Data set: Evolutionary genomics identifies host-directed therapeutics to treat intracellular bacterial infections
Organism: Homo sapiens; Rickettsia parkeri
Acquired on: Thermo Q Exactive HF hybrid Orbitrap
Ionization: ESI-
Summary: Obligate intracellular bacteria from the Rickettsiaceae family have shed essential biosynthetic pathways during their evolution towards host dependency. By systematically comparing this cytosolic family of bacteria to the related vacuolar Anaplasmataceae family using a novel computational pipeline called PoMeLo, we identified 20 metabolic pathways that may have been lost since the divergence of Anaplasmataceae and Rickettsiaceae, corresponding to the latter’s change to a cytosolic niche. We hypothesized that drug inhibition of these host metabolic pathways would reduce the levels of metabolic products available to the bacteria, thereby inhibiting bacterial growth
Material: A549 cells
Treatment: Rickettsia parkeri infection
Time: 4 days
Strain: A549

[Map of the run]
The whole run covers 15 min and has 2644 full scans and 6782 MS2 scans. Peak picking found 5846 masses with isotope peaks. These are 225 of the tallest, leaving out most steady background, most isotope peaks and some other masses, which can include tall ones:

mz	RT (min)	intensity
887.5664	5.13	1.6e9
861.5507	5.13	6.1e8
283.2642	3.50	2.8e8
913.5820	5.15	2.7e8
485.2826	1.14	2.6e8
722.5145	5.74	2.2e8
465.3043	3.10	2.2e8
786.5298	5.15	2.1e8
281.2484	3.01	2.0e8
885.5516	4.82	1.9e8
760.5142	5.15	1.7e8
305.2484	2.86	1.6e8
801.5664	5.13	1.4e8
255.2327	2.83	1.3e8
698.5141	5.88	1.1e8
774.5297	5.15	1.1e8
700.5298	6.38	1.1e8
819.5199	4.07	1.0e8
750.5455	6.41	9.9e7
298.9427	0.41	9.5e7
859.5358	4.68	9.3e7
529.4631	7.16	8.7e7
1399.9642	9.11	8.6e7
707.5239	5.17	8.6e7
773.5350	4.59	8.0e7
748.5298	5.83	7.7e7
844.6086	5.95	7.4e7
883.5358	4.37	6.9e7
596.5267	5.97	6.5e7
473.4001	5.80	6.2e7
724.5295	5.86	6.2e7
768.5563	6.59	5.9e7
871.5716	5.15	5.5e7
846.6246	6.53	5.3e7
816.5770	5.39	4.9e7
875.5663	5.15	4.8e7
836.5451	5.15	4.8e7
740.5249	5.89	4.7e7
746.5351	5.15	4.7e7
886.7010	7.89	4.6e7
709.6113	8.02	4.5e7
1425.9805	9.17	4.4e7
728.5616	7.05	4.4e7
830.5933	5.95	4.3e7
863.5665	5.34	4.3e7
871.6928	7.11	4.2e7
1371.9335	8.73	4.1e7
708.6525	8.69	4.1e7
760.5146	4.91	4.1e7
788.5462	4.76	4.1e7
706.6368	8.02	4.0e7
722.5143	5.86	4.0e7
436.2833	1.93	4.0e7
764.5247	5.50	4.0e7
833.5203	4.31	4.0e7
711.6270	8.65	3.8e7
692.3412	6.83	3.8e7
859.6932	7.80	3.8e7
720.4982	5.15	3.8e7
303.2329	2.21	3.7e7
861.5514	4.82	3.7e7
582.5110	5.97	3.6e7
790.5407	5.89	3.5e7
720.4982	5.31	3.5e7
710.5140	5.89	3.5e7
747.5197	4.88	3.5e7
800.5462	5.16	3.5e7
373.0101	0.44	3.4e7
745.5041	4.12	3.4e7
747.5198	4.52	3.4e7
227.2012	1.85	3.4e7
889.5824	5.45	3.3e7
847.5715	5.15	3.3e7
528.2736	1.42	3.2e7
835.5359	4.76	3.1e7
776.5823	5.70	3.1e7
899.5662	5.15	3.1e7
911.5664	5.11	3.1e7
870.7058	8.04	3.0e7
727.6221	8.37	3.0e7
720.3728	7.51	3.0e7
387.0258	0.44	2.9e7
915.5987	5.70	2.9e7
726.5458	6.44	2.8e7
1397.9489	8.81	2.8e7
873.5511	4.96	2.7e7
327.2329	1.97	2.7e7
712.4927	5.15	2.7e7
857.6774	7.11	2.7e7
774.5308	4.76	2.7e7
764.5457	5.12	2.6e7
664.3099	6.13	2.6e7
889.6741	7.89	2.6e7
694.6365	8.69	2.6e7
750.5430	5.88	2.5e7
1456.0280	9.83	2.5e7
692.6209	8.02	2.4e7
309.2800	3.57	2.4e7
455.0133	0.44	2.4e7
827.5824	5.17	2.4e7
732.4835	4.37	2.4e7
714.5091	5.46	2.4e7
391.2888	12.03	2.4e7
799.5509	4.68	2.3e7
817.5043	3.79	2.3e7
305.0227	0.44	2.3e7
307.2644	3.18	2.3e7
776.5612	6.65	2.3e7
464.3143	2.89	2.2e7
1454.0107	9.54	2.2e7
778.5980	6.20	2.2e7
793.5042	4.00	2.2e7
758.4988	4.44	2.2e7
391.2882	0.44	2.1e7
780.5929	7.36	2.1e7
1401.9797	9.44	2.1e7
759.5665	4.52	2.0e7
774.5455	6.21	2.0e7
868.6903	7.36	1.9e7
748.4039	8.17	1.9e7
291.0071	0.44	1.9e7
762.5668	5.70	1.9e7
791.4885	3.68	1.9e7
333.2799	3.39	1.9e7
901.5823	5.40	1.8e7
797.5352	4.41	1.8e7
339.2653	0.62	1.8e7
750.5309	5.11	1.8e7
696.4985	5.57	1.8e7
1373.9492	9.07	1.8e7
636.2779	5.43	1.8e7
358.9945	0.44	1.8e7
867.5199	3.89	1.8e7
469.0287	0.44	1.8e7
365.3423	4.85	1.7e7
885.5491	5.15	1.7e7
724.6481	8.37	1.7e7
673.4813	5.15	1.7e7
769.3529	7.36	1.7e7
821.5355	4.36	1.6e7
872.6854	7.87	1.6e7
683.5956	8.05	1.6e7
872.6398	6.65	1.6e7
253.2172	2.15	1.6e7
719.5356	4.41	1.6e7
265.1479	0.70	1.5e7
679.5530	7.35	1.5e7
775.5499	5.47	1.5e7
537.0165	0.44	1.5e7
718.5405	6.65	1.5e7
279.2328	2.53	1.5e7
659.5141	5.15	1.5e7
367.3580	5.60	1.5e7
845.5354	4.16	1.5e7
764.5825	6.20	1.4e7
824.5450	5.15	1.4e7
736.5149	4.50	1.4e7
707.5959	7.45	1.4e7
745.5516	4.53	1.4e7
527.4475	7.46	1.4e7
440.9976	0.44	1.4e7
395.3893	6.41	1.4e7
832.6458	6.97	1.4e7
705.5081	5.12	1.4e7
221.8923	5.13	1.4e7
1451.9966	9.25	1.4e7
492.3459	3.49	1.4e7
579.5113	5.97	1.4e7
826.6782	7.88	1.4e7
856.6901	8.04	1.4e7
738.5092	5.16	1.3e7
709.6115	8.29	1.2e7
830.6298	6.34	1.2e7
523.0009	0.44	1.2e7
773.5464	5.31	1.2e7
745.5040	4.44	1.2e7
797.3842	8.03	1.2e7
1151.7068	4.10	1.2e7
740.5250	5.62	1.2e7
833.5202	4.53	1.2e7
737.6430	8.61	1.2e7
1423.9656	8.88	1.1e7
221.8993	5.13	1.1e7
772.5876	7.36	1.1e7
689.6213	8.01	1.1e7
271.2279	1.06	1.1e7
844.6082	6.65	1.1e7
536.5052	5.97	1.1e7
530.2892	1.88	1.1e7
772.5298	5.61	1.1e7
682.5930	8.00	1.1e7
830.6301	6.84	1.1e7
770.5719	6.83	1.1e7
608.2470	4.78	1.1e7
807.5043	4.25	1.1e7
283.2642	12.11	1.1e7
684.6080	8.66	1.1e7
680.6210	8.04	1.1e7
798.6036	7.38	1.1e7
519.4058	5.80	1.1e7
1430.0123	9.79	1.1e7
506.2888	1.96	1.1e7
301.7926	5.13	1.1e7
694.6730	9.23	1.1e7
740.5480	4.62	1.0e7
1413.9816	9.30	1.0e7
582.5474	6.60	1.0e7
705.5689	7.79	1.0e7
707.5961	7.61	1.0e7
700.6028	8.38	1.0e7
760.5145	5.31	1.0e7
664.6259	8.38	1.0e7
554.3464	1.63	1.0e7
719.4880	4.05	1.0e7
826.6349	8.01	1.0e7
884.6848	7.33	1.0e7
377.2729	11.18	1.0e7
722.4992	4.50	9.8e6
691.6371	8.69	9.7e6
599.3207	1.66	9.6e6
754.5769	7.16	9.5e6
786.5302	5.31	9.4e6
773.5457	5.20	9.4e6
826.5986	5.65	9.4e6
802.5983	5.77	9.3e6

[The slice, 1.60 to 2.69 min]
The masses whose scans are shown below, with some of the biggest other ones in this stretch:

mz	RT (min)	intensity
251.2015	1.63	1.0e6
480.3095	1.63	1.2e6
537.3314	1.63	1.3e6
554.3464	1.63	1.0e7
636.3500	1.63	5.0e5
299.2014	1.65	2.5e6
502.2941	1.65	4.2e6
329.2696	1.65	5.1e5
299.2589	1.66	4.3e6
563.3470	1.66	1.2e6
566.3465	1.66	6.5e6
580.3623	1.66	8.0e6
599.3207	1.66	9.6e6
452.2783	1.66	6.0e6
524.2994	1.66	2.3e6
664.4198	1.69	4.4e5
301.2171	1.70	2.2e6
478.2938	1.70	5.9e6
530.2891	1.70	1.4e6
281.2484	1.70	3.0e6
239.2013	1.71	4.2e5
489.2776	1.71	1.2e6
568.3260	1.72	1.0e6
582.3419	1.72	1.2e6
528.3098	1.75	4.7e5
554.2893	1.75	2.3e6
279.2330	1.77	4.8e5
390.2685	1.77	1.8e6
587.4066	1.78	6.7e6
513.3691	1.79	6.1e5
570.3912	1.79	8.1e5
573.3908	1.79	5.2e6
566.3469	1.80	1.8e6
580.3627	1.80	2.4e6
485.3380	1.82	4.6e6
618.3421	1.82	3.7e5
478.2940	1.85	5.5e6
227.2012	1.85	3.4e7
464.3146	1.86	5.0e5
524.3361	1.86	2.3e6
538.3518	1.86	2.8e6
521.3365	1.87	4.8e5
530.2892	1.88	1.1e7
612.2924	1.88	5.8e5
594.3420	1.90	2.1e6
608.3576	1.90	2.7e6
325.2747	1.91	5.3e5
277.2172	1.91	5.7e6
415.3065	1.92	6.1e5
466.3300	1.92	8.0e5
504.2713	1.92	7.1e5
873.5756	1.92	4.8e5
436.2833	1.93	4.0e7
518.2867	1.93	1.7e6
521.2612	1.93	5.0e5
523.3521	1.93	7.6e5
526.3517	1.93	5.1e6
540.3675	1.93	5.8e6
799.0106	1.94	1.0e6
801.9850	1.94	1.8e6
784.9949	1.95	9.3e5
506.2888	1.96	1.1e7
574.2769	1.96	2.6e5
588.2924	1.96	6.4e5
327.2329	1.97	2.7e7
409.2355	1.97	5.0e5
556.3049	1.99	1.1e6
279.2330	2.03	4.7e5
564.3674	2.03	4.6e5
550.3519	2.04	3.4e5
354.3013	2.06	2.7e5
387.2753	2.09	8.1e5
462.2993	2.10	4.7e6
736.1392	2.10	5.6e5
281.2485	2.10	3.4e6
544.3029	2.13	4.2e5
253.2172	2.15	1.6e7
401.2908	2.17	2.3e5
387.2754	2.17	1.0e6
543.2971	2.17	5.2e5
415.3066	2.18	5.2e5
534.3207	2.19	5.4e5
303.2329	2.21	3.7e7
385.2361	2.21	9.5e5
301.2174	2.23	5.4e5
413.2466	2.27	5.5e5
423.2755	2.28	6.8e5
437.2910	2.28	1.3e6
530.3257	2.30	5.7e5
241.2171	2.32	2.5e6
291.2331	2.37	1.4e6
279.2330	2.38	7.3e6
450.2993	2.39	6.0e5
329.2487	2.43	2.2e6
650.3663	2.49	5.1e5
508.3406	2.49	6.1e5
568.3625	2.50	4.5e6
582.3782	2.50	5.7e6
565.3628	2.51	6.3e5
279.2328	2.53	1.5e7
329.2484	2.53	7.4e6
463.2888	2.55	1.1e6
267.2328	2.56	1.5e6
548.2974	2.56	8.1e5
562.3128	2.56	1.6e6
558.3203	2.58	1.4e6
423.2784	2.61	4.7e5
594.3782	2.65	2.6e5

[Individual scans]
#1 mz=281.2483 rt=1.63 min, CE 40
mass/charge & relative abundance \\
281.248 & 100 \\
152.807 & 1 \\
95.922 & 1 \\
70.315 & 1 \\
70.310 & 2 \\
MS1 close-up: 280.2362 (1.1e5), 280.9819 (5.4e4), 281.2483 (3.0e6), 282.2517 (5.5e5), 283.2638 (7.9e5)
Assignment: Ion formula probably C18H33O2-. A better scan would help confirm this.

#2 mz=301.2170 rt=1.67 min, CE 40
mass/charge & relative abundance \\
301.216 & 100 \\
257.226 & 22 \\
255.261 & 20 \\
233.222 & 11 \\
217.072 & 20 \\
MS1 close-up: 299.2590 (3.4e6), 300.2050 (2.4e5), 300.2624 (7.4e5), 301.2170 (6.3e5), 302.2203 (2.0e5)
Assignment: Ion formula probably C20H29O2-. A better scan would help confirm this.

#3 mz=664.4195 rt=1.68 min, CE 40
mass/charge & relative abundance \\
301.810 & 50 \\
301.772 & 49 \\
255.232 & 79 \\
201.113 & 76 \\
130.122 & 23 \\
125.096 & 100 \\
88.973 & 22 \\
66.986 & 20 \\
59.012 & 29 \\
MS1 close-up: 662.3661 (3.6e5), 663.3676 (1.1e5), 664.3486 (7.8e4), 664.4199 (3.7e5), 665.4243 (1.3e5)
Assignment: Likely formula C33H64NO10P ([M-H]-, ion C33H63NO10P-). Likely class: Glycerophospholipids. A better scan would help confirm this.
Assigned peaks:
  m/z 255.232 C16H31O2-
  m/z 201.113 C10H17O4-
  m/z 125.096 C8H13O-
Possible structures for C33H64NO10P [M-H]- (probability):
  CCCCCCCCCCCCCCCC(=O)OCC(COP(=O)(O)OCCN(C)C)OC(=O)CCCCCCCC(=O)OC, p=0.19
  none of these, p=0.81

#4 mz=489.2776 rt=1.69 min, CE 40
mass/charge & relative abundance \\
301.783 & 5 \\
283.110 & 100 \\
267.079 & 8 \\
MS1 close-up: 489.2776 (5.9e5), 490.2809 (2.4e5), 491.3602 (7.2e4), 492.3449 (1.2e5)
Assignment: Likely formula C28H43O5P ([M-H]-, ion C28H42O5P-). A better scan would help confirm this.
Assigned peaks:
  m/z 283.110 C14H20O4P-
  m/z 267.079 C13H16O4P-

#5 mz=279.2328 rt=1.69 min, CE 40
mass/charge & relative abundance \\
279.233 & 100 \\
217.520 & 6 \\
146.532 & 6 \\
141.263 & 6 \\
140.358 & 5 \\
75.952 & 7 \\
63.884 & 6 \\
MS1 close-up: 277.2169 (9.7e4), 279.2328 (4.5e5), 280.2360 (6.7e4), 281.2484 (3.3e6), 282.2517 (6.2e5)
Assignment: Ion formula probably C18H31O2-. A better scan would help confirm this.

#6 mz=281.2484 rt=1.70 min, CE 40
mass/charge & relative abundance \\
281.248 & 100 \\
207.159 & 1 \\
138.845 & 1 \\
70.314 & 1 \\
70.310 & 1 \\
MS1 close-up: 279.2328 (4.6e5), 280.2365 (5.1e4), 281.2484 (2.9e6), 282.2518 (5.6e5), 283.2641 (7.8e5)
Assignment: Ion formula probably C18H33O2-. A better scan would help confirm this.

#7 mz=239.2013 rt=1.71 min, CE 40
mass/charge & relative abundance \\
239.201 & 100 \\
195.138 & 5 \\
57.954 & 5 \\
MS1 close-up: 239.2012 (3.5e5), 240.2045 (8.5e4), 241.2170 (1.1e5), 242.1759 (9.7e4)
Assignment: Ion formula probably C15H27O2-. A better scan would help confirm this.

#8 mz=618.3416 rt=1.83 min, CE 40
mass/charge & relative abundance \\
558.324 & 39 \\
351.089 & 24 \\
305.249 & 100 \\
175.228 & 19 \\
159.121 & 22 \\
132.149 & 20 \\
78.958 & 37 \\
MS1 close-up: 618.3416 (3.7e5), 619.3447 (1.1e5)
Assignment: Ion formula probably C30H53NO10P-.

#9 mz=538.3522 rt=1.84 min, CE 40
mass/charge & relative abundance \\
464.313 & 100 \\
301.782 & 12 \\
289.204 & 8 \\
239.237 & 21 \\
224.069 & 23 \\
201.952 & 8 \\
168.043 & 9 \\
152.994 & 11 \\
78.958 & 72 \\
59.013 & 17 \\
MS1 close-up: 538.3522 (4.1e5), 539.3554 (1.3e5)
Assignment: Composition C26H53NO8P-; not identified further.
Assigned peaks:
  m/z 464.313 C23H47NO6P- loss of C3H6O2
  m/z 239.237 C16H31O-
  m/z 224.069 C7H15NO5P-
  m/z 168.043 C4H11NO4P-

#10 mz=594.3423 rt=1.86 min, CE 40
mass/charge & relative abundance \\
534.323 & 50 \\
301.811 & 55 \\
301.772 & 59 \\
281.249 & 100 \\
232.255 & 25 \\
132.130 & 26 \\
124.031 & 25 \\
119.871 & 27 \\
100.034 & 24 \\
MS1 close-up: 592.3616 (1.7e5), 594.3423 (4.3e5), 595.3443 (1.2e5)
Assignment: Tentatively the lipid PE 22:1 (C27H52NO8P, [M+HCOO]-).

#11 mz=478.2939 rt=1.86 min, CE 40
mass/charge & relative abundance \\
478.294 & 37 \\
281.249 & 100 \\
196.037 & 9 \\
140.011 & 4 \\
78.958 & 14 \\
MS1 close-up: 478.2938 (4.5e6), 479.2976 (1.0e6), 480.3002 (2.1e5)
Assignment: lysophosphatidylethanolamine; LPE 18:1; C23H46NO7P; [M-H]-.
Assigned peaks:
  m/z 478.294 C23H45NO7P- precursor
  m/z 281.249 C18H33O2- loss of C5H12NO5P
  m/z 196.037 C5H11NO5P-
  m/z 140.011 C2H7NO4P-

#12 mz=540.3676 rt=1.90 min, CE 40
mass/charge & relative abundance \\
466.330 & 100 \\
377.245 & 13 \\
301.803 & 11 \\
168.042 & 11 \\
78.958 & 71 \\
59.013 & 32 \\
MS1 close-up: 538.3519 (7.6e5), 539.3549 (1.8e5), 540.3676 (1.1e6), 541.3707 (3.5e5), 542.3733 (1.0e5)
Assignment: Tentatively the lipid PC O-16:0 (C24H52NO6P, [M+CH3COO]-).
Assigned peaks:
  m/z 466.330 C23H49NO6P- loss of C3H6O2
  m/z 377.245 C19H38O5P- loss of C7H17NO3
  m/z 168.042 C4H11NO4P-

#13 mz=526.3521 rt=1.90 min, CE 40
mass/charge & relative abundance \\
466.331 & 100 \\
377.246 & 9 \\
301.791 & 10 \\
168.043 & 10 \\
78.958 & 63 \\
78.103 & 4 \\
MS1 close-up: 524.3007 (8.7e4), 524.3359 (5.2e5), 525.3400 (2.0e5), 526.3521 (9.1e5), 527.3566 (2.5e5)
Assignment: Comes out with scan 12, and the two masses fit one molecule, C24H52NO6P, as [M+CH3COO]- there and [M+HCOO]- here. Tentatively the lipid LPC O-16:0 (C24H52NO6P, [M+HCOO]-).
Assigned peaks:
  m/z 466.331 C23H49NO6P- loss of C2H4O2
  m/z 377.246 C19H38O5P- loss of C6H15NO3
  m/z 168.043 C4H11NO4P-

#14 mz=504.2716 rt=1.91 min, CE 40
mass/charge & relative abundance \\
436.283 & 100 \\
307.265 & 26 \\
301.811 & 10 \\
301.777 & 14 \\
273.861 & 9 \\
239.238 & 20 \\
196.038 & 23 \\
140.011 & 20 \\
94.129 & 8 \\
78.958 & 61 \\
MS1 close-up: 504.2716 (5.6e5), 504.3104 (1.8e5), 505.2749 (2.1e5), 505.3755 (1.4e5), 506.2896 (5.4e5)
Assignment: Probably LPE O-16:1, C21H44NO6P, as [M-H+HCOONa]-. This ion alone may not settle the call.
Assigned peaks:
  m/z 436.283 C21H43NO6P- loss of CHNaO2
  m/z 307.265 C20H35O2-
  m/z 239.238 C16H31O-

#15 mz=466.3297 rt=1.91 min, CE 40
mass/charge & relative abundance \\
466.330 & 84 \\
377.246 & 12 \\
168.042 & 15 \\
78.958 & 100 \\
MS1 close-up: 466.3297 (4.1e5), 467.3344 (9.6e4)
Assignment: Appears at about the same time as scan 12, which has this ion among its fragments, so it may be a piece formed before the scan. Going by this scan only: Likely formula C23H50NO6P ([M-H]-, ion C23H49NO6P-).

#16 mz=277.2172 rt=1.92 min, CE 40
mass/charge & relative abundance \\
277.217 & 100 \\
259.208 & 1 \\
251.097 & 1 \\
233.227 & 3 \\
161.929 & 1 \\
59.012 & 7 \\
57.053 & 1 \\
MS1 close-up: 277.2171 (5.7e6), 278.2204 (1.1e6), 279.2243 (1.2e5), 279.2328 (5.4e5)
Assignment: Composition C18H29O2-; not identified further. A better scan would help confirm this.

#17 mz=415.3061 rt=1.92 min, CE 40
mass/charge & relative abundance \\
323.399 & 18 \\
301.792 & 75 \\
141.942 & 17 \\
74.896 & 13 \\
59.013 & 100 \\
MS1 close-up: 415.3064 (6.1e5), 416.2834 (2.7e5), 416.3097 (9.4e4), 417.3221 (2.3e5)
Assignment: Ion formula probably C23H43O6-. A better scan would help confirm this. Much of the strong signal is not assigned to this ion.

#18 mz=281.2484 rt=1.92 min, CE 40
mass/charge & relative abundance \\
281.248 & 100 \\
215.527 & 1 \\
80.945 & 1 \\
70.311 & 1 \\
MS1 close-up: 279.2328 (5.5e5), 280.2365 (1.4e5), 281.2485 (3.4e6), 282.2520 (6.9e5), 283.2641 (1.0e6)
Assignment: Ion formula probably C18H33O2-. A better scan would help confirm this.

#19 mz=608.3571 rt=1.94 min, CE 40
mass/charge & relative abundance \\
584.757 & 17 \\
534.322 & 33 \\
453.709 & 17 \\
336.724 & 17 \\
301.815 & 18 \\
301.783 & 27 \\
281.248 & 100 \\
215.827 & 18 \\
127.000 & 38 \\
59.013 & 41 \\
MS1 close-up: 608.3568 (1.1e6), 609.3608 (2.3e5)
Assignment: Appears at about the same time as scan 10, and together they fit one molecule, C27H52NO8P, as [M+HCOO]- there and [M+CH3COO]- here. Going by this scan only: Probably PC 20:1, C28H54NO8P, as [M+HCOO]-. Much of the strong signal is not assigned to this ion.

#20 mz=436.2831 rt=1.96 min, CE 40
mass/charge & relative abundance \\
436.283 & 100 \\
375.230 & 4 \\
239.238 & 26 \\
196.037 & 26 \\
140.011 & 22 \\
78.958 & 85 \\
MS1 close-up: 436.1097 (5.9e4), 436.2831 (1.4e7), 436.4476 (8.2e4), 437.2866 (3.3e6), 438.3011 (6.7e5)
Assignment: Appears at about the same time as scan 14, and the two masses fit one molecule, C21H44NO6P, as [M-H+HCOONa]- there and [M-H]- here. So this ion is probably C21H43NO6P-.

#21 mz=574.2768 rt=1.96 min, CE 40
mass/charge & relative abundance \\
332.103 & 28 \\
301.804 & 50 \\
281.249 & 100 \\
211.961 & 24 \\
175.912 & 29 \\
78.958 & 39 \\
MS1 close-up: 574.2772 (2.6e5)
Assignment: Likely formula C24H46NO8P ([M-H+HCOONa]-, ion C25H46NNaO10P-). This ion alone may not settle the call.
Assigned peaks:
  m/z 332.103 C14H21O7P-•
  m/z 281.249 C18H33O2-
  m/z 211.961 C3H3NO8P-
  m/z 78.958 O3P-

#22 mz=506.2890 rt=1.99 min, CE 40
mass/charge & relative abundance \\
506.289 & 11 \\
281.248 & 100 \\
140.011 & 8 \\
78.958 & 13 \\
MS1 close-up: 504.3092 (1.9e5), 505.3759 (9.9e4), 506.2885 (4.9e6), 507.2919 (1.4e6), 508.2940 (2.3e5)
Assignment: Elutes with scan 21, and together they fit one molecule, C24H46NO8P, as [M-H+HCOONa]- there and [M-H]- here. That would make the ion C24H45NO8P-.
Assigned peaks:
  m/z 506.289 C24H45NO8P- precursor
  m/z 281.248 C18H33O2-
  m/z 140.011 C2H7NO4P-
Possible structures for C24H46NO8P [M-H]- (probability):
  CCCCCCCCC=CCCCCCCCC(=O)OCC(COP(=O)(O)OCCN)OC=O (in silico), p=0.15
  CCCCCCCCC=CCCCCCCCC(=O)OC(COC=O)COP(=O)(O)OCCN (in silico), p=0.08
  none of these, p=0.77

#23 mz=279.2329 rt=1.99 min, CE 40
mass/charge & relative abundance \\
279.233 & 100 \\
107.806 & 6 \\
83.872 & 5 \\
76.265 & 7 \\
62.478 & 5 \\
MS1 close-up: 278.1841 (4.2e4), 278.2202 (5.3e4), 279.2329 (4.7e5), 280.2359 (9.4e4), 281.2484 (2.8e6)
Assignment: Ion formula probably C18H31O2-. A better scan would help confirm this.

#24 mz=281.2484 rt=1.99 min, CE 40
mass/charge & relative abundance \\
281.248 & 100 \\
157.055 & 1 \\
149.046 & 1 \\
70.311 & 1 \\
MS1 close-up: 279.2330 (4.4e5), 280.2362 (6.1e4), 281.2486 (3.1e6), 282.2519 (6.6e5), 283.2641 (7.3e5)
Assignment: Ion formula probably C18H33O2-. A better scan would help confirm this.

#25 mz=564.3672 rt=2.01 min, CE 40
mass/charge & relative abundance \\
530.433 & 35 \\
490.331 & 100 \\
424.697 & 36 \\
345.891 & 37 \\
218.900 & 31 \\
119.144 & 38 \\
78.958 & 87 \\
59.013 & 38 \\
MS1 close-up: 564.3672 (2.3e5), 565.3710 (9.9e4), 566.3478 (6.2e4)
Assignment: Ion formula probably C28H55NO8P-.

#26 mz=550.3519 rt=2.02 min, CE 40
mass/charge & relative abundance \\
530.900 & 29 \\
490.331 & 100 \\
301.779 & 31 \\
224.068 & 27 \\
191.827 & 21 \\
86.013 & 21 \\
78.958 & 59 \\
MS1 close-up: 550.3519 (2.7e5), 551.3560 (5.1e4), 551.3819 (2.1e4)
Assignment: Ion formula probably C27H53NO8P-. A better scan would help confirm this.
Assigned peaks:
  m/z 490.331 C25H49NO6P- loss of C2H4O2
  m/z 224.068 C11H12O5-•
  m/z 78.958 O3P-
Possible structures for C27H54NO8P [M-H]- (probability):
  CCCCCCCCCCCC(=O)OC(COC(=O)CCCCCCCCCCCN)COP(=O)(O)O, p=0.09
  none of these, p=0.91

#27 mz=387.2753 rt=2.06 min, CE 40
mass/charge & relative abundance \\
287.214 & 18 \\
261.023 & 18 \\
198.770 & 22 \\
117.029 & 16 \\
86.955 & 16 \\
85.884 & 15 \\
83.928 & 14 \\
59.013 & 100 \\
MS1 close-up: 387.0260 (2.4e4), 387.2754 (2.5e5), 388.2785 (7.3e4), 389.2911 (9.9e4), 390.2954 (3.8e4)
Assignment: Ion formula probably C21H39O6-. A better scan would help confirm this. Much of the strong signal is not assigned to this ion.

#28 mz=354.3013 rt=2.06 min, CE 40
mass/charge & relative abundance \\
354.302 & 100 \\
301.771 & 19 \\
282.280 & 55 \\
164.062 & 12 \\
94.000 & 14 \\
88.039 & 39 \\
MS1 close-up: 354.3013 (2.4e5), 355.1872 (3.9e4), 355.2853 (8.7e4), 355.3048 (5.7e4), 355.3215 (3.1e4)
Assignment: Ion formula probably C21H40NO3-. A better scan would help confirm this.

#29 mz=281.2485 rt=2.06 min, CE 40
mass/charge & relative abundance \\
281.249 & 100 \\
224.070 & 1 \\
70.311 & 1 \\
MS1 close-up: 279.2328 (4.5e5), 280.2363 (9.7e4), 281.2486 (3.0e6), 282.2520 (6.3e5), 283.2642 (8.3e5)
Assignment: Ion formula probably C18H33O2-. A better scan would help confirm this.

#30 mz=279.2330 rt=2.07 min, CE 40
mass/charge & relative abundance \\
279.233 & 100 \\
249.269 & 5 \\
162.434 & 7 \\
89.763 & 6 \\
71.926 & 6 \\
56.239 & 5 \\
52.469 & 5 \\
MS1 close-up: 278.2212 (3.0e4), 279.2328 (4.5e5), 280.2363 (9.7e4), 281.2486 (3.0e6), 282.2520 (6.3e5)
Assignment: Ion formula probably C18H31O2-. A better scan would help confirm this.

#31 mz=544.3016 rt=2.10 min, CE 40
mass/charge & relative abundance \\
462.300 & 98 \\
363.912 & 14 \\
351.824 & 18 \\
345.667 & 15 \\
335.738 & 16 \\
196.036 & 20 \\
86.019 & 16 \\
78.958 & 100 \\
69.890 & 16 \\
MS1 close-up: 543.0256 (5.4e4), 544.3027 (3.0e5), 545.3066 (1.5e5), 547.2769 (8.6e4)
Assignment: Ion formula probably C31H43O8-. What was isolated is the M+1 isotope of that ion.

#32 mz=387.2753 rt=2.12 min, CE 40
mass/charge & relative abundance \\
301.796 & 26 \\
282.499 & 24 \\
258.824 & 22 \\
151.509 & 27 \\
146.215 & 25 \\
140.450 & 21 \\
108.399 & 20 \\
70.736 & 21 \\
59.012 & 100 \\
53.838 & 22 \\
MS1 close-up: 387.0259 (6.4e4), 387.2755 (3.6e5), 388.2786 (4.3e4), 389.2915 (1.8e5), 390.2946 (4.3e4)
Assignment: Ion formula probably C21H39O6-. A better scan would help confirm this. Much of the strong signal is not assigned to this ion.

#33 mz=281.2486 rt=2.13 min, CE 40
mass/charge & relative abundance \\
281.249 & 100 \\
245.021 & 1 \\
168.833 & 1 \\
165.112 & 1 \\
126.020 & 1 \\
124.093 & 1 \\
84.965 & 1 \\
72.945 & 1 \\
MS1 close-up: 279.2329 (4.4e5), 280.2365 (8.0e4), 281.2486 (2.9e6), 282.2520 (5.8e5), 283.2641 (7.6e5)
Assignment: Ion formula probably C18H33O2-. A better scan would help confirm this.

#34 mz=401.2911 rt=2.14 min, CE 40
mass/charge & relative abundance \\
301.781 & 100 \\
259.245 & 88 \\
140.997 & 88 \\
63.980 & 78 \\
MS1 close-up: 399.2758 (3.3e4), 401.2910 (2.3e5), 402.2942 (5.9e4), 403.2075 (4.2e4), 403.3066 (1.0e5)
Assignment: Ion formula probably C22H41O6-. Much of the strong signal is not assigned to this ion.

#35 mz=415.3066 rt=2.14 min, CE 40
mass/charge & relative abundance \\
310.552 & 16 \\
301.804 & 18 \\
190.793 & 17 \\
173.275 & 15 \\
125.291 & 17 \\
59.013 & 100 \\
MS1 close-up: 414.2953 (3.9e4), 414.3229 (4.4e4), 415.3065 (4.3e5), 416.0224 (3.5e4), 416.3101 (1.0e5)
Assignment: Ion formula probably C23H43O6-. A better scan would help confirm this.

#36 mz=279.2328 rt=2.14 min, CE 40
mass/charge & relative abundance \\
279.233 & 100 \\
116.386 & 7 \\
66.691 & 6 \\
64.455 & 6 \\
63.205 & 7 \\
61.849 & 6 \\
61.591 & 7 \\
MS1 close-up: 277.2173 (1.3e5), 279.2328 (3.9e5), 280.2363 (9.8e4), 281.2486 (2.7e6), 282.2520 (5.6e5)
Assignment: Ion formula probably C18H31O2-. A better scan would help confirm this.

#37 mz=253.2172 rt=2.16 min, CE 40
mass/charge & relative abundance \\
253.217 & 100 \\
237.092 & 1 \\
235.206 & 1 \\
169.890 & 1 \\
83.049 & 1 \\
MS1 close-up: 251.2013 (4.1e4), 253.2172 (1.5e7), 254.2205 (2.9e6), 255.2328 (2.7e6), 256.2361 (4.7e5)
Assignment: Ion formula probably C16H29O2-. A better scan would help confirm this.

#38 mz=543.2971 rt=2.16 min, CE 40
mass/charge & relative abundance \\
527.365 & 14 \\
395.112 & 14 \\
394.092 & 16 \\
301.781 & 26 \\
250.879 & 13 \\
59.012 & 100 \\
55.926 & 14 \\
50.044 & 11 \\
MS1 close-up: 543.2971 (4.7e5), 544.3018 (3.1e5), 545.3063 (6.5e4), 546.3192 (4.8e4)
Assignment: Likely formula C31H44O8 ([M-H]-, ion C31H43O8-). Much of the strong signal is not assigned to this ion.

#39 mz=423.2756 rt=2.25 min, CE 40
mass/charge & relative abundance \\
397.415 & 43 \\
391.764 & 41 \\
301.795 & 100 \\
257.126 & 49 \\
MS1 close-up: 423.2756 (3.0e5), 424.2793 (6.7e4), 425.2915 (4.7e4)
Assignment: Ion formula probably C24H39O6-. Much of the strong signal is not assigned to this ion.

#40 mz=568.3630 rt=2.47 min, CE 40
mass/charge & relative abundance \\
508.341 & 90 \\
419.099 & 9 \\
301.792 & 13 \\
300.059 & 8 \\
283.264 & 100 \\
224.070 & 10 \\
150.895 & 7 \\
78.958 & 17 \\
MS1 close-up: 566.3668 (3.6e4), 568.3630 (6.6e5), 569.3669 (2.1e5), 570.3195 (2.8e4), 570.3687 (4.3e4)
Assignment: Level 3: LPC 18:0 | C26H54NO7P | [M+HCOO]-. Branching and the place of the chain on the backbone are not determined.
Assigned peaks:
  m/z 508.341 C25H51NO7P- loss of C2H4O2
  m/z 283.264 C18H35O2-
  m/z 224.070 C7H15NO5P-

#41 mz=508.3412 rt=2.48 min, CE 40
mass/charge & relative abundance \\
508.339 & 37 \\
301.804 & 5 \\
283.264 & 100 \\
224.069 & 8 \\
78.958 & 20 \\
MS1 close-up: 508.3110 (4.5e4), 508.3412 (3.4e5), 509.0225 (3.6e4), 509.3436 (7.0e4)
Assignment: Elutes with scan 40, which has this ion among its fragments, so it may be a piece broken off in the ion source. Going by this scan only: Likely formula C25H52NO7P ([M-H]-, ion C25H51NO7P-).
Assigned peaks:
  m/z 508.339 C25H51NO7P- precursor
  m/z 283.264 C18H35O2-
  m/z 224.069 C7H15NO5P-
Possible structures for C25H52NO7P [M-H]- (probability):
  CCCCCCCCCCCCCCCCCC(=O)OCC(O)COP(=O)(O)OCCN(C)C, p=0.47
  none of these, p=0.53

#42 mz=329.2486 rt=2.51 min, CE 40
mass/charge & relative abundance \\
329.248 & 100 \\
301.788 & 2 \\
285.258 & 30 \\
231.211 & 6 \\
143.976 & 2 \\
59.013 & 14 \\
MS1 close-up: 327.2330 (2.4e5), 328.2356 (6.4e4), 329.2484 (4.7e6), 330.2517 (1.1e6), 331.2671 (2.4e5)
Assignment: Likely formula C22H34O2 ([M-H]-, ion C22H33O2-). Likely class: Fatty Acyls.
Assigned peaks:
  m/z 329.248 C22H33O2- precursor
  m/z 285.258 C21H33- loss of CO2
  m/z 231.211 C17H27- loss of C5H6O2

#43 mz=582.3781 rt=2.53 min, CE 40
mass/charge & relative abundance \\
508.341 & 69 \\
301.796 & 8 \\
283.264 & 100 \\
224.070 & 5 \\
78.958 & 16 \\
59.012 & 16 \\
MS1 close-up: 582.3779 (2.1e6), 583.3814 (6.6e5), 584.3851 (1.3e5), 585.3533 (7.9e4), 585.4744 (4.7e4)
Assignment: Appears at about the same time as scan 40, and together they fit one molecule, C26H54NO7P, as [M+HCOO]- there and [M+CH3COO]- here. Tentatively the lipid LPC 18:0 (C26H54NO7P, [M+CH3COO]-).
Assigned peaks:
  m/z 508.341 C25H51NO7P- loss of C3H6O2
  m/z 283.264 C18H35O2-

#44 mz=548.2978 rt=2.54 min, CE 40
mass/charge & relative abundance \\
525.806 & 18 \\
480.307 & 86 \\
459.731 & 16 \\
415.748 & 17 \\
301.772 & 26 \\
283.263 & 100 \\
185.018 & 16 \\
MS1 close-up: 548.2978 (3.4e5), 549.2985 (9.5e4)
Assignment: Ion formula probably C24H48NNaO9P-. This ion alone may not settle the call.
Assigned peaks:
  m/z 283.263 C18H35O2-

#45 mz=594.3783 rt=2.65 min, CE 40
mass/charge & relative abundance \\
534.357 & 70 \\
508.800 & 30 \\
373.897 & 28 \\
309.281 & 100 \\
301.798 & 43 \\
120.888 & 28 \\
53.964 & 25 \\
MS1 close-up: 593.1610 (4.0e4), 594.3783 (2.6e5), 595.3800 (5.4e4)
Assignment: lysophosphatidylcholine; LPC 20:1; C28H56NO7P; [M+HCOO]-. The chain is known only by its carbons and double bonds.
Assigned peaks:
  m/z 534.357 C27H53NO7P- loss of C2H4O2

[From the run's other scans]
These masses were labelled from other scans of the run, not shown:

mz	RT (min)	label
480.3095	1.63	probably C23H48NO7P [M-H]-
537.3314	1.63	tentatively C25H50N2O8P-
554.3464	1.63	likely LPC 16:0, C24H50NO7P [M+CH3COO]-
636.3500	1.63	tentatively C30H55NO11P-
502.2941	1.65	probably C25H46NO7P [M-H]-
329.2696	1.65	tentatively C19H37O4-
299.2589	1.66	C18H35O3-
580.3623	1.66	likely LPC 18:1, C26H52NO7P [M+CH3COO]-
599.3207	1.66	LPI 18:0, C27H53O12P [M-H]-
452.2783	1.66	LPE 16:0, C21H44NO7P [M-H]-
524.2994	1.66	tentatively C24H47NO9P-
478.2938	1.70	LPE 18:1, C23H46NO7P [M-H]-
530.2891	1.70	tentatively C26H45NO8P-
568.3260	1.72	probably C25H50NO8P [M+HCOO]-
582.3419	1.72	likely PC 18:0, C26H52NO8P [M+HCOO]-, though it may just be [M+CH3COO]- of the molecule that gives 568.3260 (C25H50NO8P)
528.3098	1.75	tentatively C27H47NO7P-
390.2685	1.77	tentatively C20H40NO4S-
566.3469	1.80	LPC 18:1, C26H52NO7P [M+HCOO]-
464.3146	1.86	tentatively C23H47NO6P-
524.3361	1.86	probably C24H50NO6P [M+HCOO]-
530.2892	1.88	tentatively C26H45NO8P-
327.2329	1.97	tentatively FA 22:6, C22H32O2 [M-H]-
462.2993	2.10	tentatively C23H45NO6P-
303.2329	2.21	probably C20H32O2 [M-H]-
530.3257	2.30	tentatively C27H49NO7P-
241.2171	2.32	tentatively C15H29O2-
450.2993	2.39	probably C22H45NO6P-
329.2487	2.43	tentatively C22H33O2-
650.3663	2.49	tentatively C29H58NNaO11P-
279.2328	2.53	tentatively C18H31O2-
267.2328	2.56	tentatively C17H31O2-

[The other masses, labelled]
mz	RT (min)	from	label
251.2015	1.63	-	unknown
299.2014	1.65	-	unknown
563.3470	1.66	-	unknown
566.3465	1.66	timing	probably [M+HCOO]- of the molecule that gives 580.3623 (likely LPC 18:1)
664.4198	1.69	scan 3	probably C33H64NO10P [M-H]-
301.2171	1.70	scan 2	tentatively C20H29O2-
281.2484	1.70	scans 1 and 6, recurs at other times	tentatively C18H33O2- (perhaps background, or a peak's tail)
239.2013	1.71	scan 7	tentatively C15H27O2-
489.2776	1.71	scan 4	probably C28H43O5P [M-H]-
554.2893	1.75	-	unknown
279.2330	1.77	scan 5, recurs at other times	tentatively C18H31O2- (perhaps background, or a peak's tail)
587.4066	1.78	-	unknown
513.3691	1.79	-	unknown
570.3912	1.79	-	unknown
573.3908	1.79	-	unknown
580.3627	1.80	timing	probably [M+CH3COO]- of the molecule that gives 566.3469 (LPC 18:1)
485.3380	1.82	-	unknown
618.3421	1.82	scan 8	tentatively C30H53NO10P-
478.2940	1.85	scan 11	LPE 18:1, C23H46NO7P [M-H]-
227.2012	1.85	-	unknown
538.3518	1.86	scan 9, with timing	probably [M+CH3COO]- of the molecule that gives 524.3361 (C24H50NO6P)
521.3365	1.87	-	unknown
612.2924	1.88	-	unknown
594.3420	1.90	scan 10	tentatively PE 22:1, C27H52NO8P [M+HCOO]-
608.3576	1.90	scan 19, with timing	likely PC 20:1, C28H54NO8P [M+HCOO]- (the spectrum may be mixed), though it may just be [M+CH3COO]- of the molecule that gives 594.3420 (tentatively PE 22:1)
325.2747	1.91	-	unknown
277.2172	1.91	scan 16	probably C18H29O2-
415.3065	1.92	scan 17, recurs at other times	tentatively C23H43O6- (the spectrum may be mixed) (perhaps background, or a peak's tail)
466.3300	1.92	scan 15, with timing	C23H49NO6P-, probably an in-source fragment of the molecule that gives 540.3675 (tentatively PC O-16:0)
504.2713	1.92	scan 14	likely LPE O-16:1, C21H44NO6P [M-H+HCOONa]-
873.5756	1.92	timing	probably [2M-H]- of the molecule that gives 504.2713 (likely LPE O-16:1)
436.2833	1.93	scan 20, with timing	probably [M-H]- of the molecule that gives 504.2713 (likely LPE O-16:1)
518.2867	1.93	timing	probably [M-H+CH3COONa]- of the molecule that gives 504.2713 (likely LPE O-16:1)
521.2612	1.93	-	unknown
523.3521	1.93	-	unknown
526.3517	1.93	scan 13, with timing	probably [M+HCOO]- of the molecule that gives 540.3675 (tentatively PC O-16:0)
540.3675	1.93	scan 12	tentatively PC O-16:0, C24H52NO6P [M+CH3COO]-
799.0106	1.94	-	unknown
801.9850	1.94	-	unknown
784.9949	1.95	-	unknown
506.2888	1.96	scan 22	probably C24H46NO8P [M-H]-
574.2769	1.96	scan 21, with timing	probably [M-H+HCOONa]- of the molecule that gives 506.2888 (C24H46NO8P)
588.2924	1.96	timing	probably [M-H+CH3COONa]- of the molecule that gives 506.2888 (C24H46NO8P)
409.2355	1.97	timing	probably [M-H+CH3COONa]- of the molecule that gives 327.2329 (tentatively FA 22:6)
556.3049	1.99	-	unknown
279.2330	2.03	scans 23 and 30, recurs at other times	tentatively C18H31O2- (perhaps background, or a peak's tail)
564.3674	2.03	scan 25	tentatively C28H55NO8P-
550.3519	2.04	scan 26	tentatively C27H53NO8P-
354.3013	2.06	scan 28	tentatively C21H40NO3-
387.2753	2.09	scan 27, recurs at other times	tentatively C21H39O6- (the spectrum may be mixed) (perhaps background, or a peak's tail)
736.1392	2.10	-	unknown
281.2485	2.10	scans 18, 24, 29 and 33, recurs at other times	tentatively C18H33O2- (perhaps background, or a peak's tail)
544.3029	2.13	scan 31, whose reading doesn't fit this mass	unknown
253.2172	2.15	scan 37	tentatively C16H29O2-
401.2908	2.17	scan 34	tentatively C22H41O6- (the spectrum may be mixed)
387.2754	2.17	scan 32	tentatively C21H39O6- (the spectrum may be mixed)
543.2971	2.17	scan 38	probably C31H44O8 [M-H]- (the spectrum may be mixed)
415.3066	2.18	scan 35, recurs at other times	tentatively C23H43O6- (perhaps background, or a peak's tail)
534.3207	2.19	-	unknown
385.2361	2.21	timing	probably [M-H+CH3COONa]- of the molecule that gives 303.2329 (C20H32O2)
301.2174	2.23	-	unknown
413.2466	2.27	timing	probably [M+Cl]- of the molecule that gives 423.2755 (tentatively C23H38O4)
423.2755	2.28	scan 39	tentatively C24H39O6- (the spectrum may be mixed), which with 437.2910 and 413.2466 fits [M+HCOO]- of C23H38O4
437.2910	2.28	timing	probably [M+CH3COO]- of the molecule that gives 423.2755 (tentatively C23H38O4)
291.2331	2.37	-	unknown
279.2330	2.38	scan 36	tentatively C18H31O2-
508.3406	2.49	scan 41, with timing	C25H51NO7P-, probably an in-source fragment of the molecule that gives 568.3625 (LPC 18:0)
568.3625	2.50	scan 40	LPC 18:0, C26H54NO7P [M+HCOO]-
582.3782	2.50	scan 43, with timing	probably [M+CH3COO]- of the molecule that gives 568.3625 (LPC 18:0)
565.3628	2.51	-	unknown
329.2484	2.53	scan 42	probably C22H34O2 [M-H]-
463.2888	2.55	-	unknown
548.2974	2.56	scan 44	tentatively C24H48NNaO9P-
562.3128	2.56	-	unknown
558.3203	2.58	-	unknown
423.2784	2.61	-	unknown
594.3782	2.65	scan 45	LPC 20:1, C28H56NO7P [M+HCOO]-

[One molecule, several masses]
- At 1.66 min, 2 masses probably come from one molecule, likely LPC 18:1 (C26H52NO7P): 580.3623 [M+CH3COO]- and 566.3465 [M+HCOO]-.
- At 1.80 min, 2 masses probably come from one molecule, LPC 18:1 (C26H52NO7P): 566.3469 [M+HCOO]- and 580.3627 [M+CH3COO]-.
- At 1.86 min, 2 masses probably come from one molecule, C24H50NO6P: 524.3361 [M+HCOO]- and 538.3518 [M+CH3COO]-.
- At 1.92 min, 4 masses probably come from one molecule, likely LPE O-16:1 (C21H44NO6P): 504.2713 [M-H+HCOONa]-, 436.2833 [M-H]-, 518.2867 [M-H+CH3COONa]- and 873.5756 [2M-H]-.
- At 1.93 min, 3 masses probably come from one molecule, tentatively PC O-16:0 (C24H52NO6P): 540.3675 [M+CH3COO]-, 526.3517 [M+HCOO]- and 466.3300 fragment.
- At 1.96 min, 3 masses probably come from one molecule, C24H46NO8P: 506.2888 [M-H]-, 574.2769 [M-H+HCOONa]- and 588.2924 [M-H+CH3COONa]-.
- At 1.97 min, 2 masses probably come from one molecule, tentatively FA 22:6 (C22H32O2): 327.2329 [M-H]- and 409.2355 [M-H+CH3COONa]-.
- At 2.21 min, 2 masses probably come from one molecule, C20H32O2: 303.2329 [M-H]- and 385.2361 [M-H+CH3COONa]-.
- At 2.28 min, 3 masses probably come from one molecule, C23H38O4: 423.2755 [M+HCOO]-, 437.2910 [M+CH3COO]- and 413.2466 [M+Cl]-.
- At 2.50 min, 3 masses probably come from one molecule, LPC 18:0 (C26H54NO7P): 568.3625 [M+HCOO]-, 582.3782 [M+CH3COO]- and 508.3406 fragment.